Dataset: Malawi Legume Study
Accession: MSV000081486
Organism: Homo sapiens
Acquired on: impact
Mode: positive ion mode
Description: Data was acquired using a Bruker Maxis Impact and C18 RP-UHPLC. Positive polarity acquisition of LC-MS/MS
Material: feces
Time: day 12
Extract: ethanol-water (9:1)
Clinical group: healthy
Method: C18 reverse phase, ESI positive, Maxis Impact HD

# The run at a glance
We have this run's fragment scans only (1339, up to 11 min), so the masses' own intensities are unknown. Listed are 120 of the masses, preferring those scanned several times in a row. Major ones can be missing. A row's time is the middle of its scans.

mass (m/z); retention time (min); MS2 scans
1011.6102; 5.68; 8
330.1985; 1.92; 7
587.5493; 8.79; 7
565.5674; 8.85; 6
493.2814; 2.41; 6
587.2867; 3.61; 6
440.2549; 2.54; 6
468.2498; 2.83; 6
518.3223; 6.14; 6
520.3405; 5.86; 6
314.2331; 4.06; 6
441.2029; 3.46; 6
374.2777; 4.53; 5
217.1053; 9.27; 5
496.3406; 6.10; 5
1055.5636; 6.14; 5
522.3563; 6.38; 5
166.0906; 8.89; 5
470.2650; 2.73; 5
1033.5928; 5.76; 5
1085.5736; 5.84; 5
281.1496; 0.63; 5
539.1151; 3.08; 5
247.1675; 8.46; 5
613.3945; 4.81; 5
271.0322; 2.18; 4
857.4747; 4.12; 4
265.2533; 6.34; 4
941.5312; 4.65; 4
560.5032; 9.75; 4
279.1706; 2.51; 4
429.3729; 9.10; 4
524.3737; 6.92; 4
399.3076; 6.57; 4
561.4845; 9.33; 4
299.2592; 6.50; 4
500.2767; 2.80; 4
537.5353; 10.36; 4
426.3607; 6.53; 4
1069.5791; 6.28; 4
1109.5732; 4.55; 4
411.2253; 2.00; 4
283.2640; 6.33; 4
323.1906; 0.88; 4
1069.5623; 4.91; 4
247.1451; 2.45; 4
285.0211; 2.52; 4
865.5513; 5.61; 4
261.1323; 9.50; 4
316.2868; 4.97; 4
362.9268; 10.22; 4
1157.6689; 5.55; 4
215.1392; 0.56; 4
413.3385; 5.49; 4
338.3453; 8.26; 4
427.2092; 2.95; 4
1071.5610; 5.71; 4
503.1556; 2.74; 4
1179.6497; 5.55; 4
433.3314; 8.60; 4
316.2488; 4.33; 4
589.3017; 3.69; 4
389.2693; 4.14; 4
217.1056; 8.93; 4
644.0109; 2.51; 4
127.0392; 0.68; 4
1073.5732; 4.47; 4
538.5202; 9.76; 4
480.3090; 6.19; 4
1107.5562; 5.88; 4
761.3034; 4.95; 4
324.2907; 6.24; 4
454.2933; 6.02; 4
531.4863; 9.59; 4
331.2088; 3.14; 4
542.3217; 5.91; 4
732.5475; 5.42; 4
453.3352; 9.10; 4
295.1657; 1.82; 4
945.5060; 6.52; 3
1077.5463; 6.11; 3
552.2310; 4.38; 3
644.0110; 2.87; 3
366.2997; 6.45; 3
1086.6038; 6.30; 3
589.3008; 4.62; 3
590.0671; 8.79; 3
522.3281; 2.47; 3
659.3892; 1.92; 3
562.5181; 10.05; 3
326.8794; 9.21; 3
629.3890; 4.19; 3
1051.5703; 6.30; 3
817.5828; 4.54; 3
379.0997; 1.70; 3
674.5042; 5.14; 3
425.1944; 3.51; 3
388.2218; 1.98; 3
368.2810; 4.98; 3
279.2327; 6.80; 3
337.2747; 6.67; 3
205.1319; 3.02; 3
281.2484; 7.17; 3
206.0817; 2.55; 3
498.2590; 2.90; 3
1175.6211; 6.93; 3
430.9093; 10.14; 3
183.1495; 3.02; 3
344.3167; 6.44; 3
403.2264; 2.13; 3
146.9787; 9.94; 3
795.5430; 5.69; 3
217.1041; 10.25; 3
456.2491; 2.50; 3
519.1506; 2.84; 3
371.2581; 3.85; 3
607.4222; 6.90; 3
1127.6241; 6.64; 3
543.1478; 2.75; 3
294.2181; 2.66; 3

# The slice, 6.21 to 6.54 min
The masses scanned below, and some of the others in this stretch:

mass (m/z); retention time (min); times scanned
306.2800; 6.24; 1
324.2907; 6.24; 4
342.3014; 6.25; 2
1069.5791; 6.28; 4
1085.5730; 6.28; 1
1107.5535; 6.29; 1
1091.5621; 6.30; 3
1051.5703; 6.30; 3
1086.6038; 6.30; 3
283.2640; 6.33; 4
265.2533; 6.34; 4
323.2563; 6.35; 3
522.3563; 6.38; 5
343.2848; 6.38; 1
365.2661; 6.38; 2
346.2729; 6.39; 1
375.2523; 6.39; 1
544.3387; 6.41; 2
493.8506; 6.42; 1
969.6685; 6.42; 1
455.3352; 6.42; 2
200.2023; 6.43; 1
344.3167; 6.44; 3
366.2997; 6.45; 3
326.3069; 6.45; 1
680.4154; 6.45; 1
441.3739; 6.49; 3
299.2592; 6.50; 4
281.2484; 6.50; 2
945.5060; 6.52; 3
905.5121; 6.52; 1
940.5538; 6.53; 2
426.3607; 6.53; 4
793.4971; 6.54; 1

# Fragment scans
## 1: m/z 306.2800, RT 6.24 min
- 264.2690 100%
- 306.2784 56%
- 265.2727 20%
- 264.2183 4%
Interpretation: Composition C20H36NO+; not identified further. Another ion of the same compound would help confirm this. (p = 0.91).
Assigned peaks:
264.2690 C18H34N+ loss of C2H2O
306.2784 precursor

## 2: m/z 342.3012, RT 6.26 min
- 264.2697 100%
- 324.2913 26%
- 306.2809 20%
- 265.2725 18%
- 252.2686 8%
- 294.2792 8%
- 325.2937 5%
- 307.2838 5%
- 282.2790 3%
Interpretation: [M+H]+ of C20H39NO3. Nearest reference: Cer 18:1;O2/2:0; the fit is partial. Double-bond positions are not determined.
Assigned peaks:
252.2686 C17H34N+ loss of C3H6O3
264.2697 C18H34N+ loss of C2H6O3
282.2790 C18H36NO+ loss of C2H4O2
294.2792 C19H36NO+ loss of CH4O2
306.2809 C20H36NO+ loss of 2 H2O
324.2913 C20H38NO2+ loss of H2O

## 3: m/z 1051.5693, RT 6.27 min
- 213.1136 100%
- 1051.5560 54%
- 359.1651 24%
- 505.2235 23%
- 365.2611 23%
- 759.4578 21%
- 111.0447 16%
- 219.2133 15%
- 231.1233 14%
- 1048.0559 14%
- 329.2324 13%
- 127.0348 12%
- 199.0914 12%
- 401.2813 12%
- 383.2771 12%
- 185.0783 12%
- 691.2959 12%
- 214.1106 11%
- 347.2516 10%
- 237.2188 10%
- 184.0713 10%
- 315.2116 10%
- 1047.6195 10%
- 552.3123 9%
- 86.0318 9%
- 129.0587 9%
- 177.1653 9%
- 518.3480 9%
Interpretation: Composition C51H87O22+; not identified further. (p = 0.91).
Chance of each structure for C51H86O22 [M+H]+:
CC(CCC1(O)OC2CC3C4CCC5CC(OC6OC(CO)C(OC7OC(C)C(O)C(O)C7O)C(O)C6OC6OC(C)C(O)C(O)C6O)CCC5(C)C4CCC3(C)C2C1C)COC1OC(CO)C(O)C(O)C1O, p=7%
CC(CCC1(O)OC2CC3C4CCC5CC(OC6OC(COC7OC(C)C(O)C(O)C7O)C(O)C(O)C6OC6OC(C)C(O)C(O)C6O)CCC5(C)C4CCC3(C)C2C1C)COC1OC(CO)C(O)C(O)C1O, p=5%
not listed, p=88%
Assigned peaks:
111.0447 C6H7O2+
213.1136 C11H17O4+
231.1233 C11H19O5+
315.2116 C24H27+
329.2324 C18H33O5+
359.1651 C24H23O3+
383.2771 C22H39O5+
401.2813 C29H37O+
505.2235 C30H33O7+
759.4578 C39H67O14+
1051.5560 precursor

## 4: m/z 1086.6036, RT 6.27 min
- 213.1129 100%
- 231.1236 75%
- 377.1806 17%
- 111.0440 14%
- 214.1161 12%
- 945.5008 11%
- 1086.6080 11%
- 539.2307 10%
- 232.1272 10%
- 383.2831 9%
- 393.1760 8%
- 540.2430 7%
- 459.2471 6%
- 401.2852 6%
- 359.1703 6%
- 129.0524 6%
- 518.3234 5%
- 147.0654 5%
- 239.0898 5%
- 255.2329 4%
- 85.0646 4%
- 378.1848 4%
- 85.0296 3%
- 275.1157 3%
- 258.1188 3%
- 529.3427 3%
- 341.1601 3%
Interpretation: C51H92NO23+; most likely C51H88O23 as [M+NH4]+. No structure assigned. (p = 0.93).
Assigned peaks:
85.0646 C5H9O+
111.0440 C6H7O2+
147.0654 C6H11O4+
213.1129 C11H17O4+
231.1236 C11H19O5+
239.0898 C12H15O5+
255.2329 C16H31O2+
359.1703 C17H27O8+
377.1806 C17H29O9+
393.1760 C17H29O10+
401.2852 C29H37O+
1086.6080 precursor

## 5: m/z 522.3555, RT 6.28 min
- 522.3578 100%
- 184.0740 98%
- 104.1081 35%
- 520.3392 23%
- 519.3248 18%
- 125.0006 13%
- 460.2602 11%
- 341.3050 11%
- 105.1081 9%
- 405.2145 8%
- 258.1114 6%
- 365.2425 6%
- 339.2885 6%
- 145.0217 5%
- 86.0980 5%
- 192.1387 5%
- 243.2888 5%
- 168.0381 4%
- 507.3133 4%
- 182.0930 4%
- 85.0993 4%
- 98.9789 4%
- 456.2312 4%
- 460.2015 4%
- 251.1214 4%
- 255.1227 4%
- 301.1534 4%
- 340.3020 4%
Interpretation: [M+H]+ of LPC 18:1, C26H52NO7P (rule-based lipid annotation).
Assigned peaks:
104.1081 C5H14NO+
125.0006 C2H6O4P+
182.0930 C6H17NO3P+
184.0740 C5H15NO4P+
192.1387 C12H18NO+
339.2885 C21H39O3+
341.3050 C21H41O3+
365.2425 C18H38O5P+
522.3578 precursor

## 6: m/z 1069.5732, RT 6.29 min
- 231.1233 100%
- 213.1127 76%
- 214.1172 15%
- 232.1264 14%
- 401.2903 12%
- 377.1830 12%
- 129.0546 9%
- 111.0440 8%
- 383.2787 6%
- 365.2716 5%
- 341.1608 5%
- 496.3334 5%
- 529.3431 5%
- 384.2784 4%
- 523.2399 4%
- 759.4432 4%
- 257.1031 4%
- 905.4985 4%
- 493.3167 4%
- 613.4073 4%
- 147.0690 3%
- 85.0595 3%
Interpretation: Appears at about the same time as scan 4, and the two masses fit one molecule, C51H88O23, as [M+NH4]+ there and [M+H]+ here. The ion is then C51H89O23+.
Assigned peaks:
111.0440 C6H7O2+
129.0546 C6H9O3+
213.1127 C11H17O4+
231.1233 C11H19O5+
257.1031 C12H17O6+
341.1608 C17H25O7+
377.1830 C17H29O9+
383.2787 C22H39O5+
401.2903 C22H41O6+
759.4432 C35H67O17+

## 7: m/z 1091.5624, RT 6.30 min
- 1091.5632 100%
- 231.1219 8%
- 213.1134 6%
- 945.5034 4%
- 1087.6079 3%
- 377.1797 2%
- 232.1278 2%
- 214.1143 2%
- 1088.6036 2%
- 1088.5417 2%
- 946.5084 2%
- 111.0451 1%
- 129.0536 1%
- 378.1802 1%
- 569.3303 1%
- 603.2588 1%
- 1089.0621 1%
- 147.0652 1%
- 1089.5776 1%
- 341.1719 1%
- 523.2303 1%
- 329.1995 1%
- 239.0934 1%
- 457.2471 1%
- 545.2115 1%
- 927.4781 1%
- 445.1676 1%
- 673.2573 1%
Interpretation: Appears at about the same time as scan 4, and the two masses fit one molecule, C51H88O23, as [M+NH4]+ there and [M+Na]+ here. The ion is then C51H88NaO23+.
Assigned peaks:
111.0451 C6H7O2+
129.0536 C6H9O3+
147.0652 C6H11O4+
213.1134 C11H17O4+
341.1719 C19H26NaO4+
603.2588 C26H44NaO14+
945.5034 C45H78NaO19+
1091.5632 precursor

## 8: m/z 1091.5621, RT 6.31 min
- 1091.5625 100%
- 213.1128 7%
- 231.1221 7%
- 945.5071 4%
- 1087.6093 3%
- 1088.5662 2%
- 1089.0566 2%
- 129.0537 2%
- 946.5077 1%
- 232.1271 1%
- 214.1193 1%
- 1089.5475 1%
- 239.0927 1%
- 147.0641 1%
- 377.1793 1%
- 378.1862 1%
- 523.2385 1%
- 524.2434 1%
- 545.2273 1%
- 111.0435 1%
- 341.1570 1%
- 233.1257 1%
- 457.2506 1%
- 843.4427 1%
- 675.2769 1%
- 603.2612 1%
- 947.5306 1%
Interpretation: Comes out with scan 4, and together they fit one molecule, C51H88O23, as [M+NH4]+ there and [M+Na]+ here. So this ion is probably C51H88NaO23+.
Assigned peaks:
111.0435 C6H7O2+
129.0537 C6H9O3+
147.0641 C6H11O4+
213.1128 C11H17O4+
239.0927 C12H15O5+
1091.5625 precursor

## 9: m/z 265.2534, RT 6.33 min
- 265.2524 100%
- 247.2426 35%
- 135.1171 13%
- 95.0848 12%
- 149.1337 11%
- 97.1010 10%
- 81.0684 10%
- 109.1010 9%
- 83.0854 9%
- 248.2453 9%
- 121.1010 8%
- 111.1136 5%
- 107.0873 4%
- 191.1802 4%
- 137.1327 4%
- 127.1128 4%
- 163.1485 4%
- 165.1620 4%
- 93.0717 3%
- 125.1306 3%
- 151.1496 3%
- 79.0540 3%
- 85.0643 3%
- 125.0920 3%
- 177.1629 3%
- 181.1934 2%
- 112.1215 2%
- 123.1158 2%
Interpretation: Composition C18H33O+; not identified further. This scan alone may not settle the call. (p = 0.98).
Assigned peaks:
79.0540 C6H7+
83.0854 C6H11+
85.0643 C5H9O+
95.0848 C7H11+
97.1010 C7H13+
109.1010 C8H13+
121.1010 C9H13+
123.1158 C9H15+
127.1128 C8H15O+
135.1171 C10H15+
137.1327 C10H17+
149.1337 C11H17+
163.1485 C12H19+
177.1629 C13H21+ loss of C5H12O
191.1802 C14H23+ loss of C4H10O
247.2426 C18H31+ loss of H2O
265.2524 precursor

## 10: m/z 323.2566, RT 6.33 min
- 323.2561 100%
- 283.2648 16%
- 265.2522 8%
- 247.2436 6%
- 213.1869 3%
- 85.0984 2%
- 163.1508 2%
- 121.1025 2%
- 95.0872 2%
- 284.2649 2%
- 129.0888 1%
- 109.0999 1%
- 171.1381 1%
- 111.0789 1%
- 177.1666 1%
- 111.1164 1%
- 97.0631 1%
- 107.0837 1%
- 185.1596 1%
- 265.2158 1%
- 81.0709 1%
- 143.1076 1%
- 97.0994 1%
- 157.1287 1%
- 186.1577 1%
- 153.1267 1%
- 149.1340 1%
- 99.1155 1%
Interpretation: Ion formula probably C18H36NaO3+. (p = 0.85).
Assigned peaks:
81.0709 C6H9+
97.0631 C4H10NaO+
111.0789 C5H12NaO+
111.1164 C8H15+
143.1076 C8H15O2+
153.1267 C10H17O+
171.1381 C10H19O2+
247.2436 C18H31+
283.2648 C18H35O2+ loss of HNaO
323.2561 precursor

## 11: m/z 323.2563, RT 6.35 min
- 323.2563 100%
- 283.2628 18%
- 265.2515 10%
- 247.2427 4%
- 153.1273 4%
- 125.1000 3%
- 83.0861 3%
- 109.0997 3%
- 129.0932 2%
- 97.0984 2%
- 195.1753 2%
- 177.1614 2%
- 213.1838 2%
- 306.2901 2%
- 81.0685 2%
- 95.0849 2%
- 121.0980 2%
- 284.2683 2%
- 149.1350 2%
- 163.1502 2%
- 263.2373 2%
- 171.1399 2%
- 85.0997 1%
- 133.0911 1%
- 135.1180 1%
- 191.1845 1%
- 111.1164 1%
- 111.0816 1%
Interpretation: Ion formula probably C18H36NaO3+. (p = 0.85).
Assigned peaks:
83.0861 C6H11+
95.0849 C7H11+
111.0816 C7H11O+
111.1164 C8H15+
135.1180 C10H15+
153.1273 C10H17O+
195.1753 C13H23O+
213.1838 C13H25O2+
247.2427 C18H31+
263.2373 C18H31O+
283.2628 C18H35O2+ loss of HNaO
323.2563 precursor

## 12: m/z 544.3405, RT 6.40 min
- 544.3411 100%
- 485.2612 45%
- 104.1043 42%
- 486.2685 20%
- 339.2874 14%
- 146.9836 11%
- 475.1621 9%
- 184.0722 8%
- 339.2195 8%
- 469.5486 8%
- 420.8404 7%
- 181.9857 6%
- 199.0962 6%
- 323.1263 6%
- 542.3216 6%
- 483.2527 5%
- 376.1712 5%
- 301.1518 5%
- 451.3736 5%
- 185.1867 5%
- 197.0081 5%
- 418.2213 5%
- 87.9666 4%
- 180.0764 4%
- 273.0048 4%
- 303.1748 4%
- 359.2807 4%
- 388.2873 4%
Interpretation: Comes out with scan 5, and the two masses fit one molecule, C26H52NO7P, as [M+H]+ there and [M+Na]+ here. Probably LPC 18:1, C26H52NO7P, as [M+Na]+. (p = 0.74).
Assigned peaks:
146.9836 C4H4O4P+
181.9857 C3H5NO6P+
199.0962 C10H15O4+
323.1263 C13H24O7P+
451.3736 C26H52NaO4+ loss of NO3P
485.2612 C23H43NaO7P+ loss of C3H9N
544.3411 precursor

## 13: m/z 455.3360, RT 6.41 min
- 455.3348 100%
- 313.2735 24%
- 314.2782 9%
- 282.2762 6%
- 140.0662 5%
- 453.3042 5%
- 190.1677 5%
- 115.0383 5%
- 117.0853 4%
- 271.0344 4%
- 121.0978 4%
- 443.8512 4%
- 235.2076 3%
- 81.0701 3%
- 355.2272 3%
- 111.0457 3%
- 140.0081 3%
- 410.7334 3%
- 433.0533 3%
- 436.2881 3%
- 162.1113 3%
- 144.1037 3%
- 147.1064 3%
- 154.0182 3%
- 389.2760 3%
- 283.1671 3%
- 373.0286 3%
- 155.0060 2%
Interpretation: Ion formula probably C24H48NaO6+. This scan alone may not settle the call.

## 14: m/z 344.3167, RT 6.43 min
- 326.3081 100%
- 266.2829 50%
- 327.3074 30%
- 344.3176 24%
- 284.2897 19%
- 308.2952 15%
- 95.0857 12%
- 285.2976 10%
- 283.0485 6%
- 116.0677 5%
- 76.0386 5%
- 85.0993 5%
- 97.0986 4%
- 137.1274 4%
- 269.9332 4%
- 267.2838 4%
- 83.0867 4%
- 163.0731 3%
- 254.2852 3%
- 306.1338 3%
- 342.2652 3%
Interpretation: Composition C20H42NO3+; not identified further. This scan alone may not settle the call.

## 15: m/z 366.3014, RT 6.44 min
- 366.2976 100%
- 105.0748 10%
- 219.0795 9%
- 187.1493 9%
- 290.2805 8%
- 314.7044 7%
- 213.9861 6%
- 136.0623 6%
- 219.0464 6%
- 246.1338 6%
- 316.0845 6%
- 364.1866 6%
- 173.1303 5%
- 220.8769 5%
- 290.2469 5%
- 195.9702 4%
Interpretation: Ion formula probably C20H41NNaO3+. Another ion of the same compound would help confirm this.

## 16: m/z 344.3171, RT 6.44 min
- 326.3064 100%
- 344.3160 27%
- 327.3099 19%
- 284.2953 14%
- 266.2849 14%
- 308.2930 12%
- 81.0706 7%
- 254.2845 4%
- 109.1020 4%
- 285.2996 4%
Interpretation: Probably Cer 20:0;O2, C20H41NO3, as [M+H]+. (p = 0.89).
Assigned peaks:
81.0706 C6H9+
109.1020 C8H13+
254.2845 C17H36N+ loss of C3H6O3
266.2849 C18H36N+ loss of C2H6O3
284.2953 C18H38NO+ loss of C2H4O2
308.2930 C20H38NO+ loss of 2 H2O
326.3064 C20H40NO2+ loss of H2O
344.3160 precursor

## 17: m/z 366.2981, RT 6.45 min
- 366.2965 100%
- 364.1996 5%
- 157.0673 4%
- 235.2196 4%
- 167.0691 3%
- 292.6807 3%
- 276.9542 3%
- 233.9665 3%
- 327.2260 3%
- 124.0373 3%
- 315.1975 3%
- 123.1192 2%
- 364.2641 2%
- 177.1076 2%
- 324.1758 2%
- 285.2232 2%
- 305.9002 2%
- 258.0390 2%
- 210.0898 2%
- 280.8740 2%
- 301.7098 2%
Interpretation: Appears at about the same time as scan 16, and together they fit one molecule, C20H41NO3, as [M+H]+ there and [M+Na]+ here. So this ion is probably C20H41NNaO3+.

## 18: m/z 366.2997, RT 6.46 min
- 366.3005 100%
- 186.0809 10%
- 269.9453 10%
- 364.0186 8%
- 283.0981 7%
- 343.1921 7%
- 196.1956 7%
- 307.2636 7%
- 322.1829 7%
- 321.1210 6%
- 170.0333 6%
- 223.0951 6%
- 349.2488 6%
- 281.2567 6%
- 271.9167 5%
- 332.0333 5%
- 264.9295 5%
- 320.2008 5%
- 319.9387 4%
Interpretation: Comes out with scan 16, and together they fit one molecule, C20H41NO3, as [M+H]+ there and [M+Na]+ here. So this ion is probably C20H41NNaO3+.

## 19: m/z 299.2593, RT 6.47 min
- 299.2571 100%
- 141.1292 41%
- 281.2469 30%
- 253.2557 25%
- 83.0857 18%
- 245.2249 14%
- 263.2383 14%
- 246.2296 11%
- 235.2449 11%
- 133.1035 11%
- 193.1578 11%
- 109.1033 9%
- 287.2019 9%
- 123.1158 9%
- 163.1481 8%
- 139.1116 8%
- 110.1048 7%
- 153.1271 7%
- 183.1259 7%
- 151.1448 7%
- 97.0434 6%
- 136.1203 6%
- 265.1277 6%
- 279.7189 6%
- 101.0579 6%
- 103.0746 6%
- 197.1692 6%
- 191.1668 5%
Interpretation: Ion formula probably C18H35O3+.

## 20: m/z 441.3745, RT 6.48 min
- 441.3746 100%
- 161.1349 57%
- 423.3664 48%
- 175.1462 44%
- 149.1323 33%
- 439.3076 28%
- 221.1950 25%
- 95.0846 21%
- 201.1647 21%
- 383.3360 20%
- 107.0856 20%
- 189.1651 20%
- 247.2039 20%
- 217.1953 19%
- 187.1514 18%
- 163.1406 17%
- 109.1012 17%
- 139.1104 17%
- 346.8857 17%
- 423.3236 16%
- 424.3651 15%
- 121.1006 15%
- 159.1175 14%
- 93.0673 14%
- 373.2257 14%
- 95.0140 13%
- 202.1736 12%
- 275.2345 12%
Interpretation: Composition C30H49O2+; not identified further.

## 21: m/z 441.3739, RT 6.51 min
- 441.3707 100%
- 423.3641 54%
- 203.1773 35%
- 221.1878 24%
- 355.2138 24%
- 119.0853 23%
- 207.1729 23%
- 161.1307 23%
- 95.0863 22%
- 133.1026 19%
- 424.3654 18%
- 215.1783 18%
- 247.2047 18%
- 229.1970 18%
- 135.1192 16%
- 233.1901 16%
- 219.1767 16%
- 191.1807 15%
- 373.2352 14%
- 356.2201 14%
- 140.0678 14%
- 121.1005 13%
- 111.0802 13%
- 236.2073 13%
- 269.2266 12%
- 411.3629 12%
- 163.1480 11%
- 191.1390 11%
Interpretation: Composition C30H49O2+; not identified further. This scan alone may not settle the call.

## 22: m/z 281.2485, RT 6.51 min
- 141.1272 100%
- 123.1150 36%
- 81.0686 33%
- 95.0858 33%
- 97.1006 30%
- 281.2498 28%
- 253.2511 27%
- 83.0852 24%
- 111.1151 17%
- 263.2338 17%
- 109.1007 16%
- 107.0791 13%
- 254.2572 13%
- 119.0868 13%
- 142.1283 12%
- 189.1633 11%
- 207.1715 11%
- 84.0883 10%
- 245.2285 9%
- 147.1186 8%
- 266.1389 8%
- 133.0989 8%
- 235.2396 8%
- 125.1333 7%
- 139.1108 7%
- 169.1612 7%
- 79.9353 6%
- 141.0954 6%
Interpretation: Composition C18H33O2+; not identified further. This scan alone may not settle the call. (p = 0.95).
Assigned peaks:
81.0686 C6H9+
83.0852 C6H11+
95.0858 C7H11+
97.1006 C7H13+
109.1007 C8H13+
125.1333 C9H17+
139.1108 C9H15O+
141.1272 C9H17O+
253.2511 C17H33O+ loss of CO
281.2498 precursor

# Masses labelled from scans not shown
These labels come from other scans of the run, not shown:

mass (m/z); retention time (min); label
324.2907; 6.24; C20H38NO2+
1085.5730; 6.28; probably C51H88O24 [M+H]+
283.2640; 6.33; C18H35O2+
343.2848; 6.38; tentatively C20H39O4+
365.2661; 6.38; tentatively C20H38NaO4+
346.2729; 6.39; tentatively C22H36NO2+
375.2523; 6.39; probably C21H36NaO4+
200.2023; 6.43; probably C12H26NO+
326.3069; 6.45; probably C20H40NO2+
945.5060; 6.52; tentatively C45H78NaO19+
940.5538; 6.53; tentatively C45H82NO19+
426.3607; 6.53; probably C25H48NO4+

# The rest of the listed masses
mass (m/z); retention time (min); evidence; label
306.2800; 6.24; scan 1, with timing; probably [M+H-2H2O]+ of the molecule that gives 342.3014 (tentatively Cer 18:1;O2/2:0 or an isomer)
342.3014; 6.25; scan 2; tentatively Cer 18:1;O2/2:0 or an isomer, C20H39NO3 [M+H]+
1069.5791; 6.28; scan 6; probably C51H88O23 [M+H]+
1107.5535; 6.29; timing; probably [M+Na]+ of the molecule that gives 1085.5730 (C51H88O24)
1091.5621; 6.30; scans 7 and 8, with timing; probably [M+Na]+ of the molecule that gives 1069.5791 (C51H88O23)
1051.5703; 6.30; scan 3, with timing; probably [M+H-H2O]+ of the molecule that gives 1069.5791 (C51H88O23)
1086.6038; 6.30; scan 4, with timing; probably [M+NH4]+ of the molecule that gives 1069.5791 (C51H88O23)
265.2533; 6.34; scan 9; probably C18H33O+
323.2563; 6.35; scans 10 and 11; tentatively C18H36NaO3+
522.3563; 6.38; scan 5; LPC 18:1, C26H52NO7P [M+H]+
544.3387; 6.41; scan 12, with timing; probably [M+Na]+ of the molecule that gives 522.3563 (LPC 18:1)
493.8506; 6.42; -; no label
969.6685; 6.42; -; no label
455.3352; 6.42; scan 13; tentatively C24H48NaO6+
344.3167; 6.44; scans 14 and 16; likely Cer 20:0;O2, C20H41NO3 [M+H]+
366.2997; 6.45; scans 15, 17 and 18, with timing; probably [M+Na]+ of the molecule that gives 344.3167 (likely Cer 20:0;O2)
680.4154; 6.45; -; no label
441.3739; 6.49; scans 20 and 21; probably C30H49O2+
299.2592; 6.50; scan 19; tentatively C18H35O3+
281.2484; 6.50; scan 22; probably C18H33O2+
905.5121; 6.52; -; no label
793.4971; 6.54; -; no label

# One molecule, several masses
- At 6.25 min, 2 masses probably come from one molecule, tentatively Cer 18:1;O2/2:0 or an isomer (C20H39NO3): 342.3014 [M+H]+ and 306.2800 [M+H-2H2O]+.
- At 6.28 min, 4 masses probably come from one molecule, C51H88O23: 1069.5791 [M+H]+, 1091.5621 [M+Na]+, 1086.6038 [M+NH4]+ and 1051.5703 [M+H-H2O]+.
- At 6.28 min, 2 masses probably come from one molecule, C51H88O24: 1085.5730 [M+H]+ and 1107.5535 [M+Na]+.
- At 6.38 min, 2 masses probably come from one molecule, LPC 18:1 (C26H52NO7P): 522.3563 [M+H]+ and 544.3387 [M+Na]+.
- At 6.44 min, 2 masses probably come from one molecule, likely Cer 20:0;O2 (C20H41NO3): 344.3167 [M+H]+ and 366.2997 [M+Na]+.